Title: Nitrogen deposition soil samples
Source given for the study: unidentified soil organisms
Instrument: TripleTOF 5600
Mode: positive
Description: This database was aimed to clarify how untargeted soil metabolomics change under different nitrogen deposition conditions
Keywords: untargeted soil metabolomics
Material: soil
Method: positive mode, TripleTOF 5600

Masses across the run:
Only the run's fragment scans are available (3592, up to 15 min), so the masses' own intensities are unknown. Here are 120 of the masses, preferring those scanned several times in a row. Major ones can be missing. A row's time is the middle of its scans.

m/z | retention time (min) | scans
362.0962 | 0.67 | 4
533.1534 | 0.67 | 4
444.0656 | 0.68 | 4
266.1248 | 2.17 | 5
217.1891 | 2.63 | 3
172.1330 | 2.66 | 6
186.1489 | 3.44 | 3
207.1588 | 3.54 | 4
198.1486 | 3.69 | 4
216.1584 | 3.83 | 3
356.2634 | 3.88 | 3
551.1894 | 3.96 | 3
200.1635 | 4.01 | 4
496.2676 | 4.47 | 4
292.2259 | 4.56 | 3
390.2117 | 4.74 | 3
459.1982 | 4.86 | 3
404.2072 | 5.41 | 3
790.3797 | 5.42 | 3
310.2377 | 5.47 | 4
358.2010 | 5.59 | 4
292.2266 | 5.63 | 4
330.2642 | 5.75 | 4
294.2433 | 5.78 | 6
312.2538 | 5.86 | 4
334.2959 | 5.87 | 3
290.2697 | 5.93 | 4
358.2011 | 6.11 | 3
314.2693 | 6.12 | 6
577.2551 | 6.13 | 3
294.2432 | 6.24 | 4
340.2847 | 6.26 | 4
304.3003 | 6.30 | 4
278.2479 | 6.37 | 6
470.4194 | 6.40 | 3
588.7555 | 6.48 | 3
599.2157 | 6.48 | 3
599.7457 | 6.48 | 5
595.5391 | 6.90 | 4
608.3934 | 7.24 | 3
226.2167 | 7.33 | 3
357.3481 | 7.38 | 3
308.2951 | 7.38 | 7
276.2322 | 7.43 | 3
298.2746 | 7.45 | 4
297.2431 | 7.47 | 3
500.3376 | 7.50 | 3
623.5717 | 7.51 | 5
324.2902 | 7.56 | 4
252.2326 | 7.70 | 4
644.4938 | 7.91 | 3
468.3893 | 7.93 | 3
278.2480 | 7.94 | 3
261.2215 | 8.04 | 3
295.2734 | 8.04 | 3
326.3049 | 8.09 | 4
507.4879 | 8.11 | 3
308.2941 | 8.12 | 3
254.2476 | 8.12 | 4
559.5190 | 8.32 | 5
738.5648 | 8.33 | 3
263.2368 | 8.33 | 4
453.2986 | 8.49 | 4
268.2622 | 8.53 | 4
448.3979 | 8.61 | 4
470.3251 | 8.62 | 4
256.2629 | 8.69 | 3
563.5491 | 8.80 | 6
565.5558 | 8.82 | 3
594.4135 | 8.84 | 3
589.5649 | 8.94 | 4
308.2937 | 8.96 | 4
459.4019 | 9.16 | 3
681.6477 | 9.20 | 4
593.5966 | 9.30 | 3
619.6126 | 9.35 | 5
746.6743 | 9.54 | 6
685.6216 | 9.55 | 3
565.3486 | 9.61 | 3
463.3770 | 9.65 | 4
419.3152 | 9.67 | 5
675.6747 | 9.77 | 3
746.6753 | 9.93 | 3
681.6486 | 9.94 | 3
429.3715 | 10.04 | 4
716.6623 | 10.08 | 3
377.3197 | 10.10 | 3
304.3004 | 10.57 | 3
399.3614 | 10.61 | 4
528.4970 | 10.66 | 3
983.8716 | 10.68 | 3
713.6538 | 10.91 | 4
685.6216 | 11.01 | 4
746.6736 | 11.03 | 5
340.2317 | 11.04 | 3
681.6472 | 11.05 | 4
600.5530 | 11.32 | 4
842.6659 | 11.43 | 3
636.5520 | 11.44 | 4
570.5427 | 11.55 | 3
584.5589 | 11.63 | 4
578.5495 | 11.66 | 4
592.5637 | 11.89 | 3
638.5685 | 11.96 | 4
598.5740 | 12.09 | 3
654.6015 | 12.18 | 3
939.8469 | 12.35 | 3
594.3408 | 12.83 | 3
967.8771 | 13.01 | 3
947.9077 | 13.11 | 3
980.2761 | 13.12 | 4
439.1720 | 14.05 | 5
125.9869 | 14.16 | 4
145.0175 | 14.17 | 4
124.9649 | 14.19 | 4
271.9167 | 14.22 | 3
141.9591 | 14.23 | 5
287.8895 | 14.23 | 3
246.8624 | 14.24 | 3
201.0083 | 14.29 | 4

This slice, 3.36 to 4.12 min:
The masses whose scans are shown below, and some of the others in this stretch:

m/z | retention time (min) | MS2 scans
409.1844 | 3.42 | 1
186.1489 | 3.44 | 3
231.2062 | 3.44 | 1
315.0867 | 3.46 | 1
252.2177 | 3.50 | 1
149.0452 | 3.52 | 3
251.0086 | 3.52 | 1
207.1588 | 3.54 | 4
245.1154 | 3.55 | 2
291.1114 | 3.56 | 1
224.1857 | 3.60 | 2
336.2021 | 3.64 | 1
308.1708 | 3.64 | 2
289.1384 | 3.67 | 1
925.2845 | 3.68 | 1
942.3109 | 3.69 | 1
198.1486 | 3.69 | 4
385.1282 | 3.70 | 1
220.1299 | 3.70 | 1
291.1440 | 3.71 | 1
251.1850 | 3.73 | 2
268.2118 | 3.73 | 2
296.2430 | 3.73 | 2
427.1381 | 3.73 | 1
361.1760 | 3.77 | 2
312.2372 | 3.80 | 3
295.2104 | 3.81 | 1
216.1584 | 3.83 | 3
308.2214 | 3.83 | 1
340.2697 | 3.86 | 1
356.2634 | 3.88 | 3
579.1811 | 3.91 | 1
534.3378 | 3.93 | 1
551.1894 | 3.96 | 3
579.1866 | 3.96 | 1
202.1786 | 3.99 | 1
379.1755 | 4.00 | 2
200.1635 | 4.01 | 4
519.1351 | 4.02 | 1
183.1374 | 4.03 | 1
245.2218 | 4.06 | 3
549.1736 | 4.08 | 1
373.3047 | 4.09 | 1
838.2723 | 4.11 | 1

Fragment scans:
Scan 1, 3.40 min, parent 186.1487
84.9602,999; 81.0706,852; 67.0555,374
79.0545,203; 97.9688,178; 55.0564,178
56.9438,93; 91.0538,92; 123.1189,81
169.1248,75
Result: Assigned product ions: 81.0706 C6H9+, 67.0555 C5H7+. Composition C10H20NO2+; not identified further.

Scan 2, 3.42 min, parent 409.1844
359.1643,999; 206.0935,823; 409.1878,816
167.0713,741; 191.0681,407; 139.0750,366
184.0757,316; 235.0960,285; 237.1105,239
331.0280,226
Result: Formula: undetermined. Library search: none.

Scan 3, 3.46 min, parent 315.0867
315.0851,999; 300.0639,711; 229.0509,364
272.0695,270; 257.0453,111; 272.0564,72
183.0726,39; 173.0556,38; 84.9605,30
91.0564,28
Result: Tentatively Ermanin, COc1ccc(-c2oc3cc(O)cc(O)c3c(=O)c2OC)cc1 or a related isomer (C17H14O6, [M+H]+). Class: Flavonoids.
Possible structures for C17H14O6 [M+H]+ (probability): Pilloin, COc1cc(O)c2c(=O)cc(-c3ccc(OC)c(O)c3)oc2c1 (0.05); Ermanin, COc1ccc(-c2oc3cc(O)cc(O)c3c(=O)c2OC)cc1 (0.05); Velutin, COc1cc(O)c2c(=O)cc(-c3ccc(O)c(OC)c3)oc2c1 (0.04); Jaranol, COc1cc(O)c2c(=O)c(OC)c(-c3ccc(O)cc3)oc2c1 (0.04); COc1ccc(-c2oc3cc(OC)cc(O)c3c(=O)c2O)cc1 (0.03); something else (0.79)

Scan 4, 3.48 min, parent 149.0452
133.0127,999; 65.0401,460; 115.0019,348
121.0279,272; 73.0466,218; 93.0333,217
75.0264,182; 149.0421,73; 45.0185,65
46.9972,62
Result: Small ions: 65.0401 C5H5+. Formula: undetermined. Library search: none.

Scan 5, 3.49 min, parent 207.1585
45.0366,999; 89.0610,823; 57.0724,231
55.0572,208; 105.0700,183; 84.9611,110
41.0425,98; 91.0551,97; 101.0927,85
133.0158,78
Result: Tentatively Triethylene glycol monobutyl ether, CCCCOCCOCCOCCO (C10H22O4, [M+H]+). Some main peaks are unassigned, so the spectrum may be mixed.

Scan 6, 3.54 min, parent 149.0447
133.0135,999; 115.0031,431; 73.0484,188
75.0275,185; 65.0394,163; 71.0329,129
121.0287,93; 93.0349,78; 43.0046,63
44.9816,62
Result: Small ions: 65.0394 C5H5+. Formula: undetermined. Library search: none.

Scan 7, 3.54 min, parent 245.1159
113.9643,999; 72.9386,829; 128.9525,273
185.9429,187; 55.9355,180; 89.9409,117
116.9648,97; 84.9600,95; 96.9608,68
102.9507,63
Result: Elutes with scan 5, and the two masses fit one molecule, C10H22O4, as [M+H]+ there and [M+K]+ here. From this scan alone: Reads as inorganic or metal-containing ion.

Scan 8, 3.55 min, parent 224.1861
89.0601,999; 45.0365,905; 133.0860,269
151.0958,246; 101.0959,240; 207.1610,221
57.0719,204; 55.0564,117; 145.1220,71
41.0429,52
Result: Comes out with scan 5, and the two masses fit one molecule, C10H22O4, as [M+H]+ there and [M+NH4]+ here. Neutral losses: NH3 to 207.1610. Likely Triethylene glycol monobutyl ether, CCCCOCCOCCOCCO (C10H22O4, [M+NH4]+). Class: Organooxygen compounds.
Possible structures for C10H22O4 [M+NH4]+ (probability): Triethylene glycol monobutyl ether, CCCCOCCOCCOCCO (0.83); something else (0.17)

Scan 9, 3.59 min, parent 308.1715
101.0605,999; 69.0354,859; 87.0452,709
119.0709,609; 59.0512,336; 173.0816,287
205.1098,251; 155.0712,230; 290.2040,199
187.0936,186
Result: Composition C13H26NO7+; not identified further. Class: Carboxylic acids and derivatives.

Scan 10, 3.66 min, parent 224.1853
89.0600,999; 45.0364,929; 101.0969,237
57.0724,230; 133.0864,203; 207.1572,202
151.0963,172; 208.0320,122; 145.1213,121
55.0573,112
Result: Appears at about the same time as scan 5, and together they fit one molecule, C10H22O4, as [M+H]+ there and [M+NH4]+ here. Likely Triethylene glycol monobutyl ether, CCCCOCCOCCOCCO (C10H22O4, [M+NH4]+).

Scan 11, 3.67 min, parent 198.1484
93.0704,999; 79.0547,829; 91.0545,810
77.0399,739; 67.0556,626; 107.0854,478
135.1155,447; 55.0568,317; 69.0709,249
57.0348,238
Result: Composition C11H20NO2+; not identified further.

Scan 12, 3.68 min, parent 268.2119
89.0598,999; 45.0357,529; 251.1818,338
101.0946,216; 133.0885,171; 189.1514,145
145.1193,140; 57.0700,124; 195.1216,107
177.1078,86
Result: Tentative composition C12H30NO5+. Another ion of the same compound would help confirm this.

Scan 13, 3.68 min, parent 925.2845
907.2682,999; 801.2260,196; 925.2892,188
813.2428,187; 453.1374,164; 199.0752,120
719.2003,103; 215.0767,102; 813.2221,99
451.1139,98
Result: Tentatively Kobophenol A, Oc1ccc(C2Oc3cc(O)cc(C4c5c(cc(O)cc5C5C(c6ccc(O)cc6)OC(c6ccc(O)cc6)C5c5cc(O)cc(O)c5)OC4c4ccc(O)cc4)c3C2c2cc(O)cc(O)c2)cc1 or a related isomer (C56H44O13, [M+H]+). Class: 2-arylbenzofuran flavonoids.
Possible structures for C56H44O13 [M+H]+ (probability): Kobophenol A, Oc1ccc(C2Oc3cc(O)cc(C4c5c(cc(O)cc5C5C(c6ccc(O)cc6)OC(c6ccc(O)cc6)C5c5cc(O)cc(O)c5)OC4c4ccc(O)cc4)c3C2c2cc(O)cc(O)c2)cc1 (0.15); Oc1ccc(C(O)C2c3c(C4c5cc(O)cc6c5C(c5cc(O)cc(O)c5C4c4ccc(O)cc4)C(c4ccc(O)cc4)O6)c(O)cc(O)c3C(c3ccc(O)cc3)C2c2cc(O)cc(O)c2)cc1 (0.06); Oc1ccc(C(O)C2c3c4c(cc(O)c3C(c3ccc(O)cc3)C2c2cc(O)cc(O)c2)OC(c2ccc(O)cc2)C4c2cc(O)cc3c2C(c2cc(O)cc(O)c2)C(c2ccc(O)cc2)O3)cc1 (in silico) (0.05); something else (0.74)

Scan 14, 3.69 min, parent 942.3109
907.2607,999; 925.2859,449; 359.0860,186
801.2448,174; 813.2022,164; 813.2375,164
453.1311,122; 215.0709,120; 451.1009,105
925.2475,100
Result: Elutes with scan 13, and together they fit one molecule, C56H44O13, as [M+H]+ there and [M+NH4]+ here. So this ion is probably C56H48NO13+.

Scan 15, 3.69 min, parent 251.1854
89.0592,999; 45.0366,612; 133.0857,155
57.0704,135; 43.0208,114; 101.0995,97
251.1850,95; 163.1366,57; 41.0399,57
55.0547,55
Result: Tentatively Tetraethyleneglycol monobutyl ether, CCCCOCCOCCOCCOCCO or a related isomer (C12H26O5, [M+H]+). Class: Organooxygen compounds.
Possible structures for C12H26O5 [M+H]+ (probability): Tetraethyleneglycol monobutyl ether, CCCCOCCOCCOCCOCCO (0.36); something else (0.64)

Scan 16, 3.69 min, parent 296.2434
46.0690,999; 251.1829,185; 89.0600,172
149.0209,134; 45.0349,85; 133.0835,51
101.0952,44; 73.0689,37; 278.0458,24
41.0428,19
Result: Small ions: 89.0600 C4H9O2+, 45.0349 C2H5O+. Often a marker: 89.0600 (polyethylene glycol unit); isomers are possible. Formula: undetermined. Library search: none.

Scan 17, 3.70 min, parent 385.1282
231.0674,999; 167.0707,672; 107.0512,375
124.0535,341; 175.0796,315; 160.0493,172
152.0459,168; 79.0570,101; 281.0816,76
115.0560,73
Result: C21H21O7+; most likely C21H20O7 as [M+H]+. No structure assigned. This scan alone may not settle the call.
Possible structures for C21H20O7 [M+H]+ (probability): dihydrofuro-7-O-methylluteone, COc1cc2occ(-c3ccc(O)cc3O)c(=O)c2c2c1CC(C(C)(C)O)O2 (0.21); COc1cc(-c2coc3cc(O)cc(O)c3c2=O)cc2c1OC(C(C)(C)O)C2 (0.03); something else (0.76)

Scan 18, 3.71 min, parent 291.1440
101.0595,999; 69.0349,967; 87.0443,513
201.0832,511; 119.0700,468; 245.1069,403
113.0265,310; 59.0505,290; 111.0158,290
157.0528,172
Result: Tentatively COC(=O)CC(C)OC(=O)CC(C)OC(=O)CC(C)O or a related isomer (C13H22O7, [M+H]+).
Possible structures for C13H22O7 [M+H]+ (probability): COC(=O)CC(C)OC(=O)CC(C)OC(=O)CC(C)O (0.34); something else (0.66)

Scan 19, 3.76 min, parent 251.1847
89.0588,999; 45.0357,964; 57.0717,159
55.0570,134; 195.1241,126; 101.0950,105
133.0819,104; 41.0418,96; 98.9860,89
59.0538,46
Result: Assigned product ions: 195.1241 C8H19O5+, 101.0950 C6H13O+, 89.0588 C4H9O2+. Tentatively Tetraethyleneglycol monobutyl ether, CCCCOCCOCCOCCOCCO or a related isomer (C12H26O5, [M+H]+).

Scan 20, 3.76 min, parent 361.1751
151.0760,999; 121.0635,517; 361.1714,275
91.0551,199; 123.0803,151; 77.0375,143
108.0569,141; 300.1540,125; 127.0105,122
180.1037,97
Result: Small ions: 91.0551 C7H7+. Often a marker: 91.0551 (benzyl or tropylium); isomers are possible. Formula: undetermined. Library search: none.

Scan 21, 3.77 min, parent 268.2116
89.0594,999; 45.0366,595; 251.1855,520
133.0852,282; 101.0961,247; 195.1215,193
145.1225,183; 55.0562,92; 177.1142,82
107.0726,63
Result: Appears at about the same time as scan 15, and together they fit one molecule, C12H26O5, as [M+H]+ there and [M+NH4]+ here. Neutral losses: NH3 to 251.1855. Assigned ions: 251.1855 C12H27O5+, 133.0852 C6H13O3+, 101.0961 C6H13O+, 89.0594 C4H9O2+. Likely Tetraethyleneglycol monobutyl ether, CCCCOCCOCCOCCOCCO (C12H26O5, [M+NH4]+). Class: Organooxygen compounds.
Possible structures for C12H26O5 [M+NH4]+ (probability): Tetraethyleneglycol monobutyl ether, CCCCOCCOCCOCCOCCO (0.89); something else (0.11)

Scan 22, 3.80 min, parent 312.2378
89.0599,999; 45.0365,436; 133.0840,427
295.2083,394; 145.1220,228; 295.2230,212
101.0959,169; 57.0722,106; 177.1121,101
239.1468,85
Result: Fragment formulas: 145.1220 C8H17O2+, 89.0599 C4H9O2+. C14H34NO6+; most likely C14H30O6 as [M+NH4]+. No structure assigned.

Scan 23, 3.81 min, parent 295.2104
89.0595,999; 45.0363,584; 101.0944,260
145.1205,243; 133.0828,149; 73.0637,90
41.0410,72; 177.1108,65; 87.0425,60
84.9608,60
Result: Elutes with scan 22, and the two masses fit one molecule, C14H30O6, as [M+NH4]+ there and [M+H]+ here. The ion is then C14H31O6+.

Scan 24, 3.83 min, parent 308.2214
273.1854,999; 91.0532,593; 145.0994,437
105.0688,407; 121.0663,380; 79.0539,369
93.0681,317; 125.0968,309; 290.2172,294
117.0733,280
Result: Composition C18H30NO3+; not identified further.

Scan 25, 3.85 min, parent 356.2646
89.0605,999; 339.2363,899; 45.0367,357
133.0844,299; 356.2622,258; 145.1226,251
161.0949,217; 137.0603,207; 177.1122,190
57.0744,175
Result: Neutral losses: NH3 to 339.2363. Fragments: 339.2363 C16H35O7+, 89.0605 C4H9O2+. Tentatively CCCCOCCOCCOCCOCCOCCOCCO (C16H34O7, [M+NH4]+). Class: Organooxygen compounds.
Possible structures for C16H34O7 [M+NH4]+ (probability): CCCCOCCOCCOCCOCCOCCOCCO (0.61); something else (0.39)

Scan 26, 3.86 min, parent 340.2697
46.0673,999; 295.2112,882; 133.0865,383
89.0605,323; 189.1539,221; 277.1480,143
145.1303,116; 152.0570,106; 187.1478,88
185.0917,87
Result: Neutral losses: C2H7N to 295.2112. Small ions: 89.0605 C4H9O2+. Often a marker: 89.0605 (polyethylene glycol unit); isomers are possible. Formula: undetermined. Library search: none.

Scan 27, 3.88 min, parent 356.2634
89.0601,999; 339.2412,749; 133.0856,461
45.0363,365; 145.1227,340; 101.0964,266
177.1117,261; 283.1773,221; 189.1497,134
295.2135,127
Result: Assigned product ions: 133.0856 C6H13O3+, 89.0601 C4H9O2+. Tentatively CCCCOCCOCCOCCOCCOCCOCCO (C16H34O7, [M+NH4]+). Class: Organooxygen compounds.
Possible structures for C16H34O7 [M+NH4]+ (probability): CCCCOCCOCCOCCOCCOCCOCCO (0.63); something else (0.37)

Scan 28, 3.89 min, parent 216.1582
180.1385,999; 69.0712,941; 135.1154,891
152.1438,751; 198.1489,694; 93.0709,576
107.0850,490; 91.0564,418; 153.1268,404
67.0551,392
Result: Assigned ions: 198.1489 C11H20NO2+, 180.1385 C11H18NO+, 152.1438 C10H18N+, 135.1154 C10H15+, 93.0709 C7H9+, 69.0712 C5H9+. C11H22NO3+; most likely C11H21NO3 as [M+H]+. No structure assigned. Class: Fatty Acyls.
Possible structures for C11H21NO3 [M+H]+ (probability): 11-amino-11-oxoundecanoic acid, NC(=O)CCCCCCCCCC(=O)O (in silico) (0.18); something else (0.82)

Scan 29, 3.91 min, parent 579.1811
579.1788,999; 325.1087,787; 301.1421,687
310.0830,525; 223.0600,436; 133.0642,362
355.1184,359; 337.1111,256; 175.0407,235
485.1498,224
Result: Tentative formulas, best first: C26H31N2O13+ 0.12. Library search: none.

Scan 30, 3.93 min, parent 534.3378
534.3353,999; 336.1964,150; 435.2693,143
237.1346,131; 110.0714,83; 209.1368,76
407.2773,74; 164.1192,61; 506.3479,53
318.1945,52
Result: Fragment formulas: 506.3479 C25H44N7O4+, 435.2693 C21H35N6O4+, 336.1964 C11H26N7O5+, 237.1346 C11H17N4O2+, 164.1192 C9H14N3+, 110.0714 C5H8N3+. C26H44N7O5+; most likely C26H43N7O5 as [M+H]+. No structure assigned.
Possible structures for C26H43N7O5 [M+H]+ (probability): CC(C)C1NC(=O)C(Cc2cnc[nH]2)NC(=O)C(C(C)C)NC(=O)C(C(C)C)NC(=O)C(C(C)C)NC1=O (in silico) (0.22); something else (0.78)

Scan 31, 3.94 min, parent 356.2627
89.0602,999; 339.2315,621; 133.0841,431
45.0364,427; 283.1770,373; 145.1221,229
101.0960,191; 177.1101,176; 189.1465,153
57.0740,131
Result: Composition C16H38NO7+; not identified further. This scan alone may not settle the call.

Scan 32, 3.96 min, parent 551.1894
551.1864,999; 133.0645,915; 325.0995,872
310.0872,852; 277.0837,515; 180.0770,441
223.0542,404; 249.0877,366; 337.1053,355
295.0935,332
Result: Tentative formulas, best first: C22H35N2O12S+ 0.13. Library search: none.

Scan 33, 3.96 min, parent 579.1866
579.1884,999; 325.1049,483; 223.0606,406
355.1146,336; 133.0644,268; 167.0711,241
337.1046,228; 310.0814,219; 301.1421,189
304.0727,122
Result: Tentative formulas, best first: C31H31O11+ 0.22. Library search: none.

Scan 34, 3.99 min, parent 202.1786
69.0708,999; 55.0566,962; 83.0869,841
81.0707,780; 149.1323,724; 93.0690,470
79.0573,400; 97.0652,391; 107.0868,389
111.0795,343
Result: C11H24NO2+; most likely C11H23NO2 as [M+H]+. No structure assigned.
Possible structures for C11H23NO2 [M+H]+ (probability): 11-hydroxyundecanamide, NC(=O)CCCCCCCCCCO (0.37); 3-hydroxyundecanamide, CCCCCCCCC(O)CC(N)=O (0.06); something else (0.57)

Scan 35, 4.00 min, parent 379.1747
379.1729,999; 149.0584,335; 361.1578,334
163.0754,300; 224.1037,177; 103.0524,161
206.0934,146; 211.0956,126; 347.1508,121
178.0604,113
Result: Neutral losses: CH4O to 347.1508. Tentative composition C20H27O7+.

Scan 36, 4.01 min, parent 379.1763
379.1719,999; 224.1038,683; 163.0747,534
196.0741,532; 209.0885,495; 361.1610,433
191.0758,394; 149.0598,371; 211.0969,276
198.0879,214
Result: Tentative composition C20H27O7+. This scan alone may not settle the call.
Possible structures for C20H26O7 [M+H]+ (probability): 4,7,9,9'-Tetrahydroxy-3,3'-dimethoxy-8-O-4'-neolignan, COc1cc(C(O)C(CO)Oc2ccc(CCCO)cc2OC)ccc1O (0.10); something else (0.90)

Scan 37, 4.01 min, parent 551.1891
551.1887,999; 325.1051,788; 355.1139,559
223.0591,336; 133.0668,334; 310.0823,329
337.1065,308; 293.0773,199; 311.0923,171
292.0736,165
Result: Tentative formulas, best first: C22H35N2O12S+ 0.14. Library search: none.

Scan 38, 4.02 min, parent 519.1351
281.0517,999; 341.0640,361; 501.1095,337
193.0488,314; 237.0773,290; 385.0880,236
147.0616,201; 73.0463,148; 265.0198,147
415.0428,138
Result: Reads as siloxane background ion. This scan alone may not settle the call.

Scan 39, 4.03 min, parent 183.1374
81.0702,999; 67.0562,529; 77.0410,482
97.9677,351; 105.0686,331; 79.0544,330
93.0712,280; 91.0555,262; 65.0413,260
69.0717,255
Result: Composition C11H19O2+; not identified further. Another ion of the same compound would help confirm this. Some main peaks are unassigned, so the spectrum may be mixed.

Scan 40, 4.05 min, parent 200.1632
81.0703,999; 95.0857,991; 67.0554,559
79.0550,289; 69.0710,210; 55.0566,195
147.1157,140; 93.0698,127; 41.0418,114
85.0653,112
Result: Composition C11H22NO2+; not identified further.

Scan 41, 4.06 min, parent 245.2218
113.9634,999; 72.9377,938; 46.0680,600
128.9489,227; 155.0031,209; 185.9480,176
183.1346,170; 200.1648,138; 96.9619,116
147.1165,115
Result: Neutral losses: C2H7N to 200.1648. Formula: undetermined. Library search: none.

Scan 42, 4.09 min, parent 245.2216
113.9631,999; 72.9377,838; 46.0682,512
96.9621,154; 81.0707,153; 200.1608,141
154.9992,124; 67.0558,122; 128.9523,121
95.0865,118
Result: Formula: undetermined. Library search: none.

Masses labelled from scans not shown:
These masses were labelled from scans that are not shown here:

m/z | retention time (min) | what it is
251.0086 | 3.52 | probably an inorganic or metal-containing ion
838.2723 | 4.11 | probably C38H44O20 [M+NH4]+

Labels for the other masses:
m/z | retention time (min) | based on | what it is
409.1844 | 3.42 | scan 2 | not assigned
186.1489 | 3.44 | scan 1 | C10H20NO2+
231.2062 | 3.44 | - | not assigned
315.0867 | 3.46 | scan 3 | tentatively Ermanin or an isomer, C17H14O6 [M+H]+
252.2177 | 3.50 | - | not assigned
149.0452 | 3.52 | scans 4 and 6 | not assigned
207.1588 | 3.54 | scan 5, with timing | probably [M+H]+ of the molecule that gives 224.1857 (likely Triethylene glycol monobutyl ether), usually a lab contaminant
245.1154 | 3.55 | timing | probably [M+K]+ of the molecule that gives 224.1857 (likely Triethylene glycol monobutyl ether), usually a lab contaminant
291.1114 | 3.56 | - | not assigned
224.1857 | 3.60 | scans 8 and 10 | likely Triethylene glycol monobutyl ether, C10H22O4 [M+NH4]+, usually a lab contaminant
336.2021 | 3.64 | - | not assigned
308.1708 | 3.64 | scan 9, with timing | probably [M+NH4]+ of the molecule that gives 291.1440 (tentatively COC(=O)CC(C)OC(=O)CC(C)OC(=O)CC(C)O or an isomer)
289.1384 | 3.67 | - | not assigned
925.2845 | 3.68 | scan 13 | tentatively Kobophenol A or an isomer, C56H44O13 [M+H]+
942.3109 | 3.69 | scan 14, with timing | probably [M+NH4]+ of the molecule that gives 925.2845 (tentatively Kobophenol A or an isomer)
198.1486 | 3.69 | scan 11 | C11H20NO2+
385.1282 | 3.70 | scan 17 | probably C21H20O7 [M+H]+
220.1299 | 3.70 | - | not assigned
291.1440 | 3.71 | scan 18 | tentatively COC(=O)CC(C)OC(=O)CC(C)OC(=O)CC(C)O or an isomer, C13H22O7 [M+H]+
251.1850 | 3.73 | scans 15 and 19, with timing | probably [M+H]+ of the molecule that gives 268.2118 (likely Tetraethyleneglycol monobutyl ether), usually a lab contaminant
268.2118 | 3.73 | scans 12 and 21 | likely Tetraethyleneglycol monobutyl ether, C12H26O5 [M+NH4]+, usually a lab contaminant
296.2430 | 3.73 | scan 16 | not assigned
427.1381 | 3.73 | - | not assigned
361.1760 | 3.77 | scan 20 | not assigned
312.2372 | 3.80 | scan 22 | probably C14H30O6 [M+NH4]+
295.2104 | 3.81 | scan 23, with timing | probably [M+H]+ of the molecule that gives 312.2372 (C14H30O6)
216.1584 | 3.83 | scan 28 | probably C11H21NO3 [M+H]+
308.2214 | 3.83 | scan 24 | C18H30NO3+
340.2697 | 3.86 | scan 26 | not assigned
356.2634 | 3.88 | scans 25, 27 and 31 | tentatively CCCCOCCOCCOCCOCCOCCOCCO, C16H34O7 [M+NH4]+, usually a lab contaminant
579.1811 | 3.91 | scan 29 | not assigned
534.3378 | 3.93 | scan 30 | probably C26H43N7O5 [M+H]+
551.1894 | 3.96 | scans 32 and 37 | not assigned
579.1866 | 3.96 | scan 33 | not assigned
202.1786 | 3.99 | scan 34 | probably C11H23NO2 [M+H]+
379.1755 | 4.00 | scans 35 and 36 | tentatively C20H27O7+
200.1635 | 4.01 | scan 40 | C11H22NO2+
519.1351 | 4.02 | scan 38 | probably a siloxane background ion
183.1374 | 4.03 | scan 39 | probably C11H19O2+ (the spectrum may be mixed)
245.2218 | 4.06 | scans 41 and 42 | not assigned
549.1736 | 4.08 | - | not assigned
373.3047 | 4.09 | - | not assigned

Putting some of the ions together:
- At 3.60 min, 3 masses probably come from one molecule, likely Triethylene glycol monobutyl ether (C10H22O4), usually a lab contaminant: 224.1857 [M+NH4]+, 207.1588 [M+H]+ and 245.1154 [M+K]+.
- At 3.68 min, 2 masses probably come from one molecule, tentatively Kobophenol A or an isomer (C56H44O13): 925.2845 [M+H]+ and 942.3109 [M+NH4]+.
- At 3.71 min, 2 masses probably come from one molecule, tentatively COC(=O)CC(C)OC(=O)CC(C)OC(=O)CC(C)O or an isomer (C13H22O7): 291.1440 [M+H]+ and 308.1708 [M+NH4]+.
- At 3.73 min, 2 masses probably come from one molecule, likely Tetraethyleneglycol monobutyl ether (C12H26O5), usually a lab contaminant: 268.2118 [M+NH4]+ and 251.1850 [M+H]+.
- At 3.80 min, 2 masses probably come from one molecule, C14H30O6: 312.2372 [M+NH4]+ and 295.2104 [M+H]+.